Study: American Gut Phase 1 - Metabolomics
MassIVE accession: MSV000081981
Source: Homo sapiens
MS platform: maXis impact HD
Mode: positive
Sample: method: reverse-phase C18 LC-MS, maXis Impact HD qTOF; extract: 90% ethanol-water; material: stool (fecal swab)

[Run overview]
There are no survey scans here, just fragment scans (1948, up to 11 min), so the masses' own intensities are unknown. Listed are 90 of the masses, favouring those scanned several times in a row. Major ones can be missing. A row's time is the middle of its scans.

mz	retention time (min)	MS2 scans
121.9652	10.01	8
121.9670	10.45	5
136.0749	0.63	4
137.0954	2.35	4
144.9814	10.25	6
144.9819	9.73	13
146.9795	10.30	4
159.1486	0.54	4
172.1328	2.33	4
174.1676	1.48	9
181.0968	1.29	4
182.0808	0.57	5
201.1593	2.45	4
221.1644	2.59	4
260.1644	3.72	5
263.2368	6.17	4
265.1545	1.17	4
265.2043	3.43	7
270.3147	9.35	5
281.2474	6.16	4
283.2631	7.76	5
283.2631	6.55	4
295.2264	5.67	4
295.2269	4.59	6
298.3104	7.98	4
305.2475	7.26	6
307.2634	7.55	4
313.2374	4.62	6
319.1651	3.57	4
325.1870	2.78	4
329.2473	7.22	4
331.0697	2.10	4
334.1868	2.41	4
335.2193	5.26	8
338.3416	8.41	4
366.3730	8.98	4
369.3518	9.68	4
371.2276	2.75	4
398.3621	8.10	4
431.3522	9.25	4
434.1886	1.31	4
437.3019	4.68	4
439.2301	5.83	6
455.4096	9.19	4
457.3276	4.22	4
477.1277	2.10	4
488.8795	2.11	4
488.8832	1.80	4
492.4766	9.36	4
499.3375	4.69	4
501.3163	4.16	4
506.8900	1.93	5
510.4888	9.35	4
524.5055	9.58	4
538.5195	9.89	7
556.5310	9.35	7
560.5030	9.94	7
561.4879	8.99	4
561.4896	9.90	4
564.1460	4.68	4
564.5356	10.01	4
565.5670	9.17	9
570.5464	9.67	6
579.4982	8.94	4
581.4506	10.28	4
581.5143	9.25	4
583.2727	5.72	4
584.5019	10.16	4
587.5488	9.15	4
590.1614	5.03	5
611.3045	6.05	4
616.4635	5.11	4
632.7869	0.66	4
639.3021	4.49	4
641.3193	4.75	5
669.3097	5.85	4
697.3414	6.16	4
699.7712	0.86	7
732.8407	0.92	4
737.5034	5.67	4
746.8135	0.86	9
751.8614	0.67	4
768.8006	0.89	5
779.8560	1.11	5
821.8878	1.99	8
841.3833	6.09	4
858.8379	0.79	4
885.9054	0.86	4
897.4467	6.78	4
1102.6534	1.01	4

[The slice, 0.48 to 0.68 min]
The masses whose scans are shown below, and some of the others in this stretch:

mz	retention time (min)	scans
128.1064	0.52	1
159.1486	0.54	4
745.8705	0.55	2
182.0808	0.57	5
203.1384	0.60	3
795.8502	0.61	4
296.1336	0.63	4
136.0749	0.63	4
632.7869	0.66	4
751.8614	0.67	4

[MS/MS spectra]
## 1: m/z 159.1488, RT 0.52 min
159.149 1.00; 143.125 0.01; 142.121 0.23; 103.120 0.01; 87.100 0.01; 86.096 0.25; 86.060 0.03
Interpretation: C3:0 Cadaverine, C8H18N2O, [M+H]+, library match (level 2). SMILES CCC(=O)NCCCCCN.
Peak formulas, by exact mass: 86.060 = C4H8NO+ (*CNC(=O)CC); 86.096 = C5H12N+ (*CCCCCN); 142.121 = C8H16NO+; 159.149 = precursor

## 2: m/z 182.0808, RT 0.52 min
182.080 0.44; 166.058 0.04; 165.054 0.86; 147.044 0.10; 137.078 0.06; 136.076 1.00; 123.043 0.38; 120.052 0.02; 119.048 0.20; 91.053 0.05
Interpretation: Neutral formula C9H11NO3 ([M+H]+); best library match Tyrosine, SMILES NC(Cc1ccc(O)cc1)C(=O)O.
Peak formulas, by exact mass: 91.053 = C7H7+; 119.048 = C8H7O+; 123.043 = C7H7O2+; 136.076 = C8H10NO+; 147.044 = C9H7O2+; 165.054 = C9H9O3+; 182.080 = precursor

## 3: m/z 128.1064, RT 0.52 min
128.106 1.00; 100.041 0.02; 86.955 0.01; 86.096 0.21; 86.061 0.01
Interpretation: Likely formula C7H13NO ([M+H]+, ion C7H14NO+).
Peak formulas, by exact mass: 86.096 = C5H12N+; 128.106 = precursor
Ranked candidates for C7H13NO [M+H]+: 1-acetylpiperidine, CC(=O)N1CCCCC1: 0.33; N-pent-4-enylacetamide, C=CCCCNC(C)=O: 0.04; none of these: 0.63

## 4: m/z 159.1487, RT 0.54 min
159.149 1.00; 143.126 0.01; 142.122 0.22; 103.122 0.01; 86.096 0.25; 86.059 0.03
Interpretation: C3:0 Cadaverine, CCC(=O)NCCCCCN; C8H18N2O, [M+H]+. No standard was run. Class: Carboxylic acids and derivatives.
Peak formulas, by exact mass: 86.059 = C4H8NO+ (*CNC(=O)CC); 86.096 = C5H12N+ (*CCCCCN); 142.122 = C8H16NO+; 159.149 = precursor
Ranked candidates for C8H18N2O [M+H]+: C3:0 Cadaverine, CCC(=O)NCCCCCN: 0.97; none of these: 0.03

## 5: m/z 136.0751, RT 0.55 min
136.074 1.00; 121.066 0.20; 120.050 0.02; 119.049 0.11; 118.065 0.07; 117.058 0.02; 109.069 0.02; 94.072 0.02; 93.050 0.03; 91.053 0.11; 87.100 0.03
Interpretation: The ion is C8H10NO+. A better scan would help confirm this.
Peak formulas, by exact mass: 91.053 = C7H7+; 118.065 = C8H8N+; 119.049 = C8H7O+; 136.074 = precursor

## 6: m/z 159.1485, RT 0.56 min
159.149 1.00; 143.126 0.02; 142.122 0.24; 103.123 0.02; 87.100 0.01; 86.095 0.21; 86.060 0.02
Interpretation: C3:0 Cadaverine, CCC(=O)NCCCCCN; C8H18N2O, [M+H]+. No standard was run. Class: Carboxylic acids and derivatives.
Peak formulas, by exact mass: 86.060 = C4H8NO+ (*CNC(=O)CC); 86.095 = C5H12N+ (*CCCCCN); 103.123 = C5H15N2+ (*NCCCCCN); 142.122 = C8H16NO+; 159.149 = precursor
Ranked candidates for C8H18N2O [M+H]+: C3:0 Cadaverine, CCC(=O)NCCCCCN: 0.98; none of these: 0.02

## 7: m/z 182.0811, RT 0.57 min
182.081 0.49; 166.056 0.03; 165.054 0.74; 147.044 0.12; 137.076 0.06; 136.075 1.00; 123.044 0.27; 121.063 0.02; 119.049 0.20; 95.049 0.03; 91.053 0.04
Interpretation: Putatively Tyrosine (C9H11NO3, [M+H]+): c1cc(O)ccc1CC(N)C(=O)O. Belongs to Carboxylic acids and derivatives.
Peak formulas, by exact mass: 91.053 = C7H7+; 95.049 = C6H7O+; 119.049 = C8H7O+; 123.044 = C7H7O2+; 136.075 = C8H10NO+; 147.044 = C9H7O2+; 165.054 = C9H9O3+; 182.081 = precursor

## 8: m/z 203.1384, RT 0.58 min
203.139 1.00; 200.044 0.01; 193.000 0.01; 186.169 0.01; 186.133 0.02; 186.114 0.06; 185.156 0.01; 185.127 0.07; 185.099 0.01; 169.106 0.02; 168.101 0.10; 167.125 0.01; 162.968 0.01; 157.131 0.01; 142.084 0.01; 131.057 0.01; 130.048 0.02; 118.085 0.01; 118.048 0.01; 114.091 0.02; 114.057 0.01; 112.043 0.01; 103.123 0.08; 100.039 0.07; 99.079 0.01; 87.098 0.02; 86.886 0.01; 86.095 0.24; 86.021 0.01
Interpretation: Likely formula C9H18N2O3 ([M+H]+, ion C9H19N2O3+).
Peak formulas, by exact mass: 86.095 = C5H12N+; 100.039 = C4H6NO2+; 103.123 = C5H15N2+; 114.091 = C6H12NO+; 168.101 = C9H14NO2+; 185.127 = C9H17N2O2+; 203.139 = precursor
Ranked candidates for C9H18N2O3 [M+H]+: 4-(5-aminopentylamino)-4-oxobutanoic acid, NCCCCCNC(=O)CCC(=O)O (in silico): 0.19; none of these: 0.81

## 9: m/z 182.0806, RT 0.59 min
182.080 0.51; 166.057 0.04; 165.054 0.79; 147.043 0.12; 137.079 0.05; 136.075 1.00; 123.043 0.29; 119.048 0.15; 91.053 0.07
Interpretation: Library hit: Tyrosine; C9H11NO3; [M+H]+; OC(=O)C(N)Cc1ccc(O)cc1.
Peak formulas, by exact mass: 119.048 = C8H7O+; 123.043 = C7H7O2+; 136.075 = C8H10NO+; 147.043 = C9H7O2+; 165.054 = C9H9O3+; 182.080 = precursor

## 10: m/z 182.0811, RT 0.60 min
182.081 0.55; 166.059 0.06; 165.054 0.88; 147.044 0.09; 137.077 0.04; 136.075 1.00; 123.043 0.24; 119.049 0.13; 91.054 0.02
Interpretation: [M+H]+ of Tyrosine (C9H11NO3); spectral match. NC(Cc1ccc(O)cc1)C(=O)O. Belongs to Organic acids and derivatives / Carboxylic acids and derivatives.
Peak formulas, by exact mass: 119.049 = C8H7O+; 123.043 = C7H7O2+; 136.075 = C8H10NO+; 147.044 = C9H7O2+; 165.054 = C9H9O3+; 182.081 = precursor

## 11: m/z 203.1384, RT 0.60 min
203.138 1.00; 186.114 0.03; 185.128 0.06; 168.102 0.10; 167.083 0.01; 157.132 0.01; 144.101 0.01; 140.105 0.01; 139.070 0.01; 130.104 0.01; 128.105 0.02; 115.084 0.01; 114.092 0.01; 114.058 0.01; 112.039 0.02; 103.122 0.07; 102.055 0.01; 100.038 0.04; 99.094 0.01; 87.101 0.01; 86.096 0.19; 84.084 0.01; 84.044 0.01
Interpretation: Likely formula C9H18N2O3 ([M+H]+, ion C9H19N2O3+).
Peak formulas, by exact mass: 86.096 = C5H12N+; 100.038 = C4H6NO2+; 103.122 = C5H15N2+; 114.092 = C6H12NO+; 128.105 = C7H14NO+; 157.132 = C8H17N2O+; 168.102 = C9H14NO2+; 185.128 = C9H17N2O2+; 203.138 = precursor
Ranked candidates for C9H18N2O3 [M+H]+: 4-(5-aminopentylamino)-4-oxobutanoic acid, NCCCCCNC(=O)CCC(=O)O (in silico): 0.19; none of these: 0.81

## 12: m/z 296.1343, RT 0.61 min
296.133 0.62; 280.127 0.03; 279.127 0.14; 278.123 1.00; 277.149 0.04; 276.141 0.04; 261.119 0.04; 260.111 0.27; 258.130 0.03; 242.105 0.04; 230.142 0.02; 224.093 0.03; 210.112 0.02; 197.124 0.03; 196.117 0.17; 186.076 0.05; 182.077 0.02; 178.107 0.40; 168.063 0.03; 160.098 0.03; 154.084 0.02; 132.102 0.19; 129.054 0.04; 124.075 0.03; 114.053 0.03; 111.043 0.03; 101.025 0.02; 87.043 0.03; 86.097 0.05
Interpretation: Likely formula C11H21NO8 ([M+H]+, ion C11H22NO8+).
Peak formulas, by exact mass: 86.097 = C5H12N+; 129.054 = C6H9O3+; 132.102 = C6H14NO2+; 178.107 = C7H16NO4+; 186.076 = C8H12NO4+; 196.117 = C7H18NO5+; 260.111 = C11H18NO6+; 278.123 = C11H20NO7+; 296.133 = precursor
Ranked candidates for C11H21NO8 [M+H]+: CN(CC(O)C(O)C(O)C(O)CO)C(=O)CCC(=O)O (in silico): 0.12; none of these: 0.88

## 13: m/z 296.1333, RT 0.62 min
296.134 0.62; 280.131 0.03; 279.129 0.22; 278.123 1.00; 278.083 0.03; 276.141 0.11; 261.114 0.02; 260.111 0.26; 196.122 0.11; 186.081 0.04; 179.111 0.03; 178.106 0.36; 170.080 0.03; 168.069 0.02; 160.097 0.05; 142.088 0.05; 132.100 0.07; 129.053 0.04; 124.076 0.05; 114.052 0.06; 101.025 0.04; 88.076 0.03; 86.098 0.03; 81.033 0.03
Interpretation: Likely formula C11H21NO8 ([M+H]+, ion C11H22NO8+).
Peak formulas, by exact mass: 124.076 = C7H10NO+; 160.097 = C7H14NO3+; 178.106 = C7H16NO4+; 260.111 = C11H18NO6+; 278.123 = C11H20NO7+; 296.134 = precursor
Ranked candidates for C11H21NO8 [M+H]+: CN(CC(O)C(O)C(O)C(O)CO)C(=O)CCC(=O)O (in silico): 0.12; none of these: 0.88

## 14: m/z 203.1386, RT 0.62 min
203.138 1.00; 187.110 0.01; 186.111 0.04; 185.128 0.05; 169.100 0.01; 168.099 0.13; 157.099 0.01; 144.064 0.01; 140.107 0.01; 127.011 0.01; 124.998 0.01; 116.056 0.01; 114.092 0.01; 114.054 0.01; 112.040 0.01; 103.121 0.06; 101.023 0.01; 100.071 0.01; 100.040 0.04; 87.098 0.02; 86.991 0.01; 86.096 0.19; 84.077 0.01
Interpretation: Likely formula C9H18N2O3 ([M+H]+, ion C9H19N2O3+). A better scan would help confirm this.
Peak formulas, by exact mass: 86.096 = C5H12N+; 100.040 = C4H6NO2+; 101.023 = C4H5O3+; 114.054 = C5H8NO2+; 185.128 = C9H17N2O2+; 186.111 = C9H16NO3+; 203.138 = precursor
Ranked candidates for C9H18N2O3 [M+H]+: Leu-ala, CC(C)CC(N)C(=O)NC(C)C(=O)O: 0.13; Ala-Ile, CCC(C)C(NC(=O)C(C)N)C(=O)O: 0.05; Ala-Leu, CC(C)CC(NC(=O)C(C)N)C(=O)O: 0.03; none of these: 0.79

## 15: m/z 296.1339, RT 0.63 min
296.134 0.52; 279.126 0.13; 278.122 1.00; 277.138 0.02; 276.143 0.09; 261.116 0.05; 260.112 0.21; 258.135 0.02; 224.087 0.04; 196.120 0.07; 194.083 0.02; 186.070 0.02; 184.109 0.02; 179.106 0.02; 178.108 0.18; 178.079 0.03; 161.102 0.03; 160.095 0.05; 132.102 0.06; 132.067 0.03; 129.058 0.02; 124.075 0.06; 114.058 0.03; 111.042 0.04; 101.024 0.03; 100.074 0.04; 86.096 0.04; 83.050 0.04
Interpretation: Likely formula C11H21NO8 ([M+H]+, ion C11H22NO8+).
Peak formulas, by exact mass: 124.075 = C7H10NO+; 132.102 = C6H14NO2+; 160.095 = C7H14NO3+; 260.112 = C11H18NO6+; 278.122 = C11H20NO7+; 296.134 = precursor
Ranked candidates for C11H21NO8 [M+H]+: CN(CC(O)C(O)C(O)C(O)CO)C(=O)CCC(=O)O (in silico): 0.12; none of these: 0.88

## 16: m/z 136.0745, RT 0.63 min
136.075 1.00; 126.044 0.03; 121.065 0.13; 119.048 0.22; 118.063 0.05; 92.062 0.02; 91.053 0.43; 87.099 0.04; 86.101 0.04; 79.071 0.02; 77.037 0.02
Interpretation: The ion is C8H10NO+. Possibly formed in the source.
Peak formulas, by exact mass: 91.053 = C7H7+; 119.048 = C8H7O+; 136.075 = precursor

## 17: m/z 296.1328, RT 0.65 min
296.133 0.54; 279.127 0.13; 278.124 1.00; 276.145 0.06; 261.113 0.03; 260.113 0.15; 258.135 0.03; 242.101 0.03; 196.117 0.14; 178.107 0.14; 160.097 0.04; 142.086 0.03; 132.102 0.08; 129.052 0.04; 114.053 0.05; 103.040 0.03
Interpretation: Likely formula C11H21NO8 ([M+H]+, ion C11H22NO8+).
Peak formulas, by exact mass: 160.097 = C7H14NO3+; 178.107 = C7H16NO4+; 196.117 = C7H18NO5+; 260.113 = C11H18NO6+; 278.124 = C11H20NO7+; 296.133 = precursor
Ranked candidates for C11H21NO8 [M+H]+: CN(CC(O)C(O)C(O)C(O)CO)C(=O)CCC(=O)O (in silico): 0.12; none of these: 0.88

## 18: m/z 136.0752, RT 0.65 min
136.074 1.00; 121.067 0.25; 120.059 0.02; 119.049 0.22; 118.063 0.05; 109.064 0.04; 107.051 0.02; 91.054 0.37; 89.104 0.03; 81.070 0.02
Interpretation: The ion is C8H10NO+. Possibly formed in the source.
Peak formulas, by exact mass: 81.070 = C6H9+; 91.054 = C7H7+; 109.064 = C7H9O+; 119.049 = C8H7O+; 136.074 = precursor

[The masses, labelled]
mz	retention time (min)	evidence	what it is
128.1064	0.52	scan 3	probably C7H13NO [M+H]+
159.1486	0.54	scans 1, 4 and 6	putatively C3:0 Cadaverine, C8H18N2O [M+H]+
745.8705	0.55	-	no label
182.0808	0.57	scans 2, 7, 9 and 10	putatively Tyrosine, C9H11NO3 [M+H]+
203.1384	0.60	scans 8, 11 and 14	probably C9H18N2O3 [M+H]+
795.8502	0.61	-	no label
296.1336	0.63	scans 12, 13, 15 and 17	probably C11H21NO8 [M+H]+
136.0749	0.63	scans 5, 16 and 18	probably C8H10NO+
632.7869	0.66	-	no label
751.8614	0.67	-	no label